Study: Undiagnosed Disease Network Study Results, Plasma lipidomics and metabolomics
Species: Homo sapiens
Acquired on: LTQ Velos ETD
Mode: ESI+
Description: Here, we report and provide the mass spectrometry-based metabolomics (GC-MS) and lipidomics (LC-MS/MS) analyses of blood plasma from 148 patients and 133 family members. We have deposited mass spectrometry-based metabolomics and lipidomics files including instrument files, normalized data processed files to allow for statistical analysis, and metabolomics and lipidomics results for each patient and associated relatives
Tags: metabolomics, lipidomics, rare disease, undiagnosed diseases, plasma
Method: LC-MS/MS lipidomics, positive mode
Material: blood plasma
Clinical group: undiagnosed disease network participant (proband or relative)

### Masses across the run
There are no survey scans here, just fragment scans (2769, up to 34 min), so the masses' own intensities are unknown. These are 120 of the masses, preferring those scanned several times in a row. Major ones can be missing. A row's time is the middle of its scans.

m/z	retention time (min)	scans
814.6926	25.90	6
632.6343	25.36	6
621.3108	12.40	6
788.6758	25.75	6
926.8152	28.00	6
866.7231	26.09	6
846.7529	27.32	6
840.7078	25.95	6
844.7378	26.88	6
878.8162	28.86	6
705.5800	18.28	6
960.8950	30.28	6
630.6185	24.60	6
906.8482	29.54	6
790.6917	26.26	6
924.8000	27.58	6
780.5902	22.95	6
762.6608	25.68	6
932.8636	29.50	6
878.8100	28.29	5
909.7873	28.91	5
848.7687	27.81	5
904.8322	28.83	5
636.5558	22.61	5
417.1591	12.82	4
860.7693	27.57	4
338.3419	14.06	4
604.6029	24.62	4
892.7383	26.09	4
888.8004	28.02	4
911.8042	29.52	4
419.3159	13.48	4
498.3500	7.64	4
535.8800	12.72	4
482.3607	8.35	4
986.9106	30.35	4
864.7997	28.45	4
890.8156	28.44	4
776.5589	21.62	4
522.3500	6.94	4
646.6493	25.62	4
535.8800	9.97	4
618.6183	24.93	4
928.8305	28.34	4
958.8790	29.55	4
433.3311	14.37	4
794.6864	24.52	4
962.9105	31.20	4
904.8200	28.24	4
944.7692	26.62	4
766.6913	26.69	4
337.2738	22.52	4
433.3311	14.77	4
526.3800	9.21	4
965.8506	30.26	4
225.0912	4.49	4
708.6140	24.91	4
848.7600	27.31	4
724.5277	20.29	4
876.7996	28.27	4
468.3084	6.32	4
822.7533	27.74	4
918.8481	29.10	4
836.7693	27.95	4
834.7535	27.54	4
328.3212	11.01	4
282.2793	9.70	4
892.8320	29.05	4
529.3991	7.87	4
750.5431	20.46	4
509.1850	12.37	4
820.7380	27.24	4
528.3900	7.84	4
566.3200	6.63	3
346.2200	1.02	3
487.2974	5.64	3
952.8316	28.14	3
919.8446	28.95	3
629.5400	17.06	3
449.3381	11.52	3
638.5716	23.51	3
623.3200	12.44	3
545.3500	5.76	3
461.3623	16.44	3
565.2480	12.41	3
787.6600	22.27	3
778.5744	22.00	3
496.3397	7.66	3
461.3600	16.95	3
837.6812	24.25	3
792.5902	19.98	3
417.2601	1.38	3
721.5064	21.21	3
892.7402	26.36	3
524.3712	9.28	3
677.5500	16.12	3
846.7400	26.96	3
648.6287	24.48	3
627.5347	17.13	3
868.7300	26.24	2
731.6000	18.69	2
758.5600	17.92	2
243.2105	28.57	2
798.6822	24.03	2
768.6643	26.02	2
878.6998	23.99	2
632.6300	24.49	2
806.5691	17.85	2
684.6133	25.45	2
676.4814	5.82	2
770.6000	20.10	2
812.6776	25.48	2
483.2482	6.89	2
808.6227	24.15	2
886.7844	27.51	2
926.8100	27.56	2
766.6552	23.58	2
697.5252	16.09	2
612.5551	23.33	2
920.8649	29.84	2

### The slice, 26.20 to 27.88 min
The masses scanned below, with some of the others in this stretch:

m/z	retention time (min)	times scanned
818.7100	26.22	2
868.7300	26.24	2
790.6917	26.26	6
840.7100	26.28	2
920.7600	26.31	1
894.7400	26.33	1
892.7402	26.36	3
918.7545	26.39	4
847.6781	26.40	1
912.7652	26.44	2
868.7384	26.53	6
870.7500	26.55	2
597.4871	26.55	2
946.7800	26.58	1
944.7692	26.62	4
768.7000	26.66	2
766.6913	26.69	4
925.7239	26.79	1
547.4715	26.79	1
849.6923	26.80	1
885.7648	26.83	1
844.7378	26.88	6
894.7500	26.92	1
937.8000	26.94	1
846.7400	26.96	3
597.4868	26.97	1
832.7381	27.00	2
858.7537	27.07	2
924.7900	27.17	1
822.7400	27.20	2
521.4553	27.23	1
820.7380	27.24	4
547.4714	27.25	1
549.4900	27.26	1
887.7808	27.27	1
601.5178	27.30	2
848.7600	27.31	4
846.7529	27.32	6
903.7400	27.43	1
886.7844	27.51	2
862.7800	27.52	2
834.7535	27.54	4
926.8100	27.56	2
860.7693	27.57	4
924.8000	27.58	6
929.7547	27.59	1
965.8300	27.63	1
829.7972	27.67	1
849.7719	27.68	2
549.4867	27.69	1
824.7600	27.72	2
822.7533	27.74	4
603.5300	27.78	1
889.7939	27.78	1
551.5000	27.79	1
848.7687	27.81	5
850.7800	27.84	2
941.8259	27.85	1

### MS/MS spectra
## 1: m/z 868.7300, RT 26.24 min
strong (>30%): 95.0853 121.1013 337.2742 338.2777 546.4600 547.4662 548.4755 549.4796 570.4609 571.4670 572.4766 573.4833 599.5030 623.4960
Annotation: Best ion formula, uncertain: C55H96NO6+. The selected precursor is its M+2 isotope peak.

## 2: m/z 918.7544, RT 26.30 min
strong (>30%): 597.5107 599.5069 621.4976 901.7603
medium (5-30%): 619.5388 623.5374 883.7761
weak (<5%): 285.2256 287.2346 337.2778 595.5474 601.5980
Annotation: Composition C59H100NO6+; not identified further. Confidence 0.92. Likely class: Glycerolipids.

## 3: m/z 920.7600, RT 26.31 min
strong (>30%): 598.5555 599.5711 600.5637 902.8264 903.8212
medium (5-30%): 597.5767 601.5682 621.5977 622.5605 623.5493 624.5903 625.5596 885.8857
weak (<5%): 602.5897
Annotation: Best ion formula, uncertain: C59H100NO6+. The selected precursor is its M+2 isotope peak.

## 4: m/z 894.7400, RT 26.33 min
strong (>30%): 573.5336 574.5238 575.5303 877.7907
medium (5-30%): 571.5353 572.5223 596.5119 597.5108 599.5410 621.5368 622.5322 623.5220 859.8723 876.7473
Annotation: Best ion formula, uncertain: C57H98NO6+. The selected precursor is its M+2 isotope peak.

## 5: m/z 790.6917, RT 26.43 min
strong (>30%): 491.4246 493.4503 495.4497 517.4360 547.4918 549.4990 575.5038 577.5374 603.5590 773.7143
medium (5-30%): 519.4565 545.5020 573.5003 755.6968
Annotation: Best ion formula, uncertain: C49H92NO6+.

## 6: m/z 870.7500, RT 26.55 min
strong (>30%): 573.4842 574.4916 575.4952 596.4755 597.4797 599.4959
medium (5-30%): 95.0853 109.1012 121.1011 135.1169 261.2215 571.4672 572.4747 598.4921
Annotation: Best ion formula, uncertain: C55H100NO6+. This scan alone may not settle the call.

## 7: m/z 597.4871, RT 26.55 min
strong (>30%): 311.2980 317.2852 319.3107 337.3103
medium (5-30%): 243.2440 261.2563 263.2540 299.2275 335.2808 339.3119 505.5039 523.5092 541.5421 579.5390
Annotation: Best ion formula, uncertain: C39H65O4+. This scan alone may not settle the call.

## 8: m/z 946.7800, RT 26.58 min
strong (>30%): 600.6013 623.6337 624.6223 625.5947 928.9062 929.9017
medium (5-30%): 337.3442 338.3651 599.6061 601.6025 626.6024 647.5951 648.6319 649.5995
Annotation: Composition C61H104NO6+; not identified further. This scan alone may not settle the call.

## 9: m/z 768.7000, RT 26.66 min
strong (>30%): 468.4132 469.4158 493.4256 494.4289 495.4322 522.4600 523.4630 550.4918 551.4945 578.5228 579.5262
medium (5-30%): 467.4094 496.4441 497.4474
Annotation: Best ion formula, uncertain: C47H92NO6+. The selected precursor is its M+2 isotope peak.

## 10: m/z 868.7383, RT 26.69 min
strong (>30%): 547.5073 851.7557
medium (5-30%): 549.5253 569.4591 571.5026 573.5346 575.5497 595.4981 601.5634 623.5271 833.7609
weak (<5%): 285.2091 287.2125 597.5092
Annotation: Best ion formula, uncertain: C55H98NO6+.

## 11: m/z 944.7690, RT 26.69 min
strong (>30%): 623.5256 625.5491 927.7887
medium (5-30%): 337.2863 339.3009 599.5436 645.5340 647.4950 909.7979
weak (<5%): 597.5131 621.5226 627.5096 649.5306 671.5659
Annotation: Fragment formulas: 623.5256 C38H71O6+, 621.5226 C42H69O3+. Best ion formula, uncertain: C61H102NO6+. Some main peaks are unassigned, so the spectrum may be mixed.

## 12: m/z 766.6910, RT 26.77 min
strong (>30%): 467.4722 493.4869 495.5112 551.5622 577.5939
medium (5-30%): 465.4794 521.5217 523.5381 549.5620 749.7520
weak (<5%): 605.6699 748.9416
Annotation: Composition C47H92NO6+; not identified further. Confidence 0.98. Likely class: Glycerolipids. This scan alone may not settle the call.

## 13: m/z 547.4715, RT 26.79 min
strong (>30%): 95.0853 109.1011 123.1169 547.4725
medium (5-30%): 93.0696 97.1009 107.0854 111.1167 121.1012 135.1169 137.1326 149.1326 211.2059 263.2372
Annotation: Fragments: 123.1169 C9H15+, 121.1012 C9H13+, 109.1011 C8H13+, 95.0853 C7H11+. Composition C35H63O4+; not identified further. Confidence 0.97. Likely class: Glycerolipids.

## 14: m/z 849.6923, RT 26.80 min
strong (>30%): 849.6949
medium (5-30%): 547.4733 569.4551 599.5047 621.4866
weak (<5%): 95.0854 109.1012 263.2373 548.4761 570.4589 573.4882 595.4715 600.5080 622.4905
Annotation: Fragments: 621.4866 C39H66NaO4+, 599.5047 C39H67O4+, 547.4733 C35H63O4+. Best ion formula, uncertain: C53H94NaO6+.

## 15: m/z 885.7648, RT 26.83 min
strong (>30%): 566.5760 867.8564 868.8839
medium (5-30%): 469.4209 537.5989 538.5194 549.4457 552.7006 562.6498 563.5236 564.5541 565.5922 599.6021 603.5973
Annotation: Best ion formula, uncertain: C55H101N2O6+. Another ion of the same compound would help confirm this.

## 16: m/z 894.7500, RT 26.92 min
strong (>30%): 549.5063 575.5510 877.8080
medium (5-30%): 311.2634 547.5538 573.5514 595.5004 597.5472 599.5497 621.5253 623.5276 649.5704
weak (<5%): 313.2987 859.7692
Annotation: Best ion formula, uncertain: C57H100NO6+. This scan alone may not settle the call.

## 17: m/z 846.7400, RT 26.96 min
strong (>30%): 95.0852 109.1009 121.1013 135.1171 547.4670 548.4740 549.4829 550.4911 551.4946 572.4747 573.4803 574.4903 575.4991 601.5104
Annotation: Low-mass fragments fit 135.1171 C10H15+, 121.1013 C9H13+, 109.1009 C8H13+, 95.0852 C7H11+. Formula: undetermined. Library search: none.

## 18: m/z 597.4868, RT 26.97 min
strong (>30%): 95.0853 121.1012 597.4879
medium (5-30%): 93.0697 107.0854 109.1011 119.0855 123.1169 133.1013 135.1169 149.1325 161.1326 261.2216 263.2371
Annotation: Fragment formulas: 121.1012 C9H13+, 109.1011 C8H13+, 95.0853 C7H11+. Ion C39H65O4+, likely [M+H-H2O]+ of C39H66O5; structure open. Confidence 0.88. Likely class: Glycerolipids.

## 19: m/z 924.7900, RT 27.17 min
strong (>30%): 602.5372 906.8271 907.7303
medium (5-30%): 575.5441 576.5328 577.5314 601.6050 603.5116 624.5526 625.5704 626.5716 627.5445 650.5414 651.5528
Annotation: Composition C59H104NO6+; not identified further. The selected precursor is its M+2 isotope peak.

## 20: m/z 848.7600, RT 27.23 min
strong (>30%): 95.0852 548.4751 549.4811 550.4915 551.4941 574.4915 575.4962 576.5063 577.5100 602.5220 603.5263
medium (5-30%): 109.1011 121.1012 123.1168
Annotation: Composition C53H100NO6+; not identified further. The selected precursor is its M+2 isotope peak.

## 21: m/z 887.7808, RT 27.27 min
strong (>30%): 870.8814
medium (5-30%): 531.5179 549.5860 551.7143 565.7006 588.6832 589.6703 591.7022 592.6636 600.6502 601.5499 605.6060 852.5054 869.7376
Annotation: Best ion formula, uncertain: C55H103N2O6+. Another ion of the same compound would help confirm this.

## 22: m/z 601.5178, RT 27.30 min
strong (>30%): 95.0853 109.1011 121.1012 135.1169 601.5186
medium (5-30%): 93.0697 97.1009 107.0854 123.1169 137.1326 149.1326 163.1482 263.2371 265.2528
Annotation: Best ion formula, uncertain: C39H69O4+. Confidence 0.85.

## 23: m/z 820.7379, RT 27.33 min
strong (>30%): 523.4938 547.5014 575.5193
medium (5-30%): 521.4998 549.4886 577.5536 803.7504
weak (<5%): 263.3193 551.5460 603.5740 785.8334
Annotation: Composition C51H98NO6+; not identified further. This scan alone may not settle the call.

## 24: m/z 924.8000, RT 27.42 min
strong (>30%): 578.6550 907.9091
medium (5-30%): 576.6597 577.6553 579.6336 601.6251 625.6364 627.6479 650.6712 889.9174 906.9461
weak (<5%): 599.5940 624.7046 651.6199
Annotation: Best ion formula, uncertain: C59H106NO6+.

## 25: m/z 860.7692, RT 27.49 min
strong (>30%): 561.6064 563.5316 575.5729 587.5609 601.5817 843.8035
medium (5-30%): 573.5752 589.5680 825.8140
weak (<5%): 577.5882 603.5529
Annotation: Composition C54H102NO6+; not identified further. This scan alone may not settle the call.

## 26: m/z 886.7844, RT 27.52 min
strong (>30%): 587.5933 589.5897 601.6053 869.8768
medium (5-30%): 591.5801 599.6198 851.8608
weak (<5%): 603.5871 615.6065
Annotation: Best ion formula, uncertain: C56H104NO6+.

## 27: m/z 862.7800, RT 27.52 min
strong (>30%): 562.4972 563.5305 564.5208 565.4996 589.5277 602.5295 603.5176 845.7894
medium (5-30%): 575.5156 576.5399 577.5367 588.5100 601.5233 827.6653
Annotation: Best ion formula, uncertain: C54H102NO6+. The selected precursor is its M+2 isotope peak.

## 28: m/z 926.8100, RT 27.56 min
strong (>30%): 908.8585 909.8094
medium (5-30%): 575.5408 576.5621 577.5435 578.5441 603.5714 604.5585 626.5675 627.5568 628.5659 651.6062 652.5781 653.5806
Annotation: Best ion formula, uncertain: C59H106NO6+. The selected precursor is its M+2 isotope peak.

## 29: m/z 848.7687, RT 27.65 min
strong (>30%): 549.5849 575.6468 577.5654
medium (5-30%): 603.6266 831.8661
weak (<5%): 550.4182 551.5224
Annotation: Composition C53H102NO6+; not identified further. Confidence 0.97. Likely class: Glycerolipids. This scan alone may not settle the call.

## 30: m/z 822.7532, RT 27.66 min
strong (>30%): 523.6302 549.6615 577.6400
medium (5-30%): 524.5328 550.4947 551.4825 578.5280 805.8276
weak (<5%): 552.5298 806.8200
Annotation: Composition C51H100NO6+; not identified further. This scan alone may not settle the call.

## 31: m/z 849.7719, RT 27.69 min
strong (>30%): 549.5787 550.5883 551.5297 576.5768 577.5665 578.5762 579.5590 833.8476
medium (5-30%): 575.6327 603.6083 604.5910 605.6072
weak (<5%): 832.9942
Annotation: Best ion formula, uncertain: C53H102NO6+. The selected precursor is its M+1 isotope peak.

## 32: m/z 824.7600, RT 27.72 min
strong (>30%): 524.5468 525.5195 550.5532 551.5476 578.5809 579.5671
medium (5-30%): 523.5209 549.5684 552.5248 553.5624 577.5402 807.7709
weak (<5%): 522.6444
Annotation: Best ion formula, uncertain: C51H100NO6+. The selected precursor is its M+2 isotope peak.

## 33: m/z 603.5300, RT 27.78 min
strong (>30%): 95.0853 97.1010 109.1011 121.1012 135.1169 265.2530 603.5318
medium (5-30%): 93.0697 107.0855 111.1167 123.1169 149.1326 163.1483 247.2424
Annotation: Low-mass fragments fit 135.1169 C10H15+, 121.1012 C9H13+, 109.1011 C8H13+, 97.1010 C7H13+, 95.0853 C7H11+. Candidate ion formulas, none certain: C34H71N2O6+ 0.63. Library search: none.

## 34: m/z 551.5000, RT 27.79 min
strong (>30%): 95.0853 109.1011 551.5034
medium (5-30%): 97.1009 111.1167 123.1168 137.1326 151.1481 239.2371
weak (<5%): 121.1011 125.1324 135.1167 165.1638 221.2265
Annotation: Low-mass fragments fit 137.1326 C10H17+, 123.1168 C9H15+, 109.1011 C8H13+, 97.1009 C7H13+, 95.0853 C7H11+. Formula: undetermined. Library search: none. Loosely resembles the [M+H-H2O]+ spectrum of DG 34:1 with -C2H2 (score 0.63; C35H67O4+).

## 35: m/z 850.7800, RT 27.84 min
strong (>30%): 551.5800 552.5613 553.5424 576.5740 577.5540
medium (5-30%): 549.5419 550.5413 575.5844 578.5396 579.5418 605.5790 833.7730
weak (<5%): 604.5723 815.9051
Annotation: Best ion formula, uncertain: C53H102NO6+. The selected precursor is its M+2 isotope peak. Confidence 0.52.

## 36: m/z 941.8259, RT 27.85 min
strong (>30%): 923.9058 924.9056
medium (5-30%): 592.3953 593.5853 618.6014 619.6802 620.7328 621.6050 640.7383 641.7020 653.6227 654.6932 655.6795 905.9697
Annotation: Best ion formula, uncertain: C59H109N2O6+. Another ion of the same compound would help confirm this.

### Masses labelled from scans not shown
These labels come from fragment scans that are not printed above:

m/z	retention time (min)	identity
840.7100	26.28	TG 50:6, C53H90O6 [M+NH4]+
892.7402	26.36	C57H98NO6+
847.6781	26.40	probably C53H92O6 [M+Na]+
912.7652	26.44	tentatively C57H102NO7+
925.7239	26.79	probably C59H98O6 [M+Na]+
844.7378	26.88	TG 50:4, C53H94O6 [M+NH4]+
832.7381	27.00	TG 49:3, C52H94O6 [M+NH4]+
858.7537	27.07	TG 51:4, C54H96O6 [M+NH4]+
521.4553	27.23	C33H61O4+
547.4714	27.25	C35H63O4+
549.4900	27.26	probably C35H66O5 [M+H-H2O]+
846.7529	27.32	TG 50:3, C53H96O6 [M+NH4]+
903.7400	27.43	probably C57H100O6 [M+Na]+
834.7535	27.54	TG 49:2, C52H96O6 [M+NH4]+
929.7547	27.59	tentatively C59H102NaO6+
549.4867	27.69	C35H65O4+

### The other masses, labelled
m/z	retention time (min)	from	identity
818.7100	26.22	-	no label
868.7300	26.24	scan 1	perhaps an isotope peak of C55H96NO6+
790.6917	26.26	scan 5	tentatively C49H92NO6+
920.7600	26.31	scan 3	perhaps an isotope peak of C59H100NO6+
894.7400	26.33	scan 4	perhaps an isotope peak of C57H98NO6+
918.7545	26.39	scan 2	C59H100NO6+
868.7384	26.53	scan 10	tentatively C55H98NO6+
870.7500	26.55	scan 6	tentatively C55H100NO6+
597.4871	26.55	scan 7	tentatively C39H65O4+
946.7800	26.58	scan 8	probably C61H104NO6+
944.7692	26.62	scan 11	tentatively C61H102NO6+ (the spectrum may be mixed)
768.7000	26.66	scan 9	perhaps an isotope peak of C47H92NO6+
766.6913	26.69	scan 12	probably C47H92NO6+
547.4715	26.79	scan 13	C35H63O4+
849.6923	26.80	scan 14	tentatively C53H94NaO6+
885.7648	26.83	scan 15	tentatively C55H101N2O6+
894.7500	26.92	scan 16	tentatively C57H100NO6+
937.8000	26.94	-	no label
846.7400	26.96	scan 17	no label
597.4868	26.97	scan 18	probably C39H66O5 [M+H-H2O]+
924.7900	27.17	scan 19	perhaps an isotope peak of C59H104NO6+
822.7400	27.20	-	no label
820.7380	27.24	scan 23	probably C51H98NO6+
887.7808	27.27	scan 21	tentatively C55H103N2O6+
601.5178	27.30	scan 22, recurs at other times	tentatively C39H69O4+ (perhaps background, or a peak's tail)
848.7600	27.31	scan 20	perhaps an isotope peak of C53H100NO6+
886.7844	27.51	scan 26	tentatively C56H104NO6+
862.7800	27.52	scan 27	perhaps an isotope peak of C54H102NO6+
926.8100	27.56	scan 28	perhaps an isotope peak of C59H106NO6+
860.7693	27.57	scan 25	probably C54H102NO6+
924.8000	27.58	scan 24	tentatively C59H106NO6+
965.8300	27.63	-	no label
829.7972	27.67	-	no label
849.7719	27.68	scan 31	perhaps an isotope peak of C53H102NO6+
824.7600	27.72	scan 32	perhaps an isotope peak of C51H100NO6+
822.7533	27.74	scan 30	probably C51H100NO6+
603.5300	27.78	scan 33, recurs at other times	no label (perhaps background, or a peak's tail)
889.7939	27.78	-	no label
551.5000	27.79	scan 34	no label
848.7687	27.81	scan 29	probably C53H102NO6+
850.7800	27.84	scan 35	perhaps an isotope peak of C53H102NO6+
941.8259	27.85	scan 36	tentatively C59H109N2O6+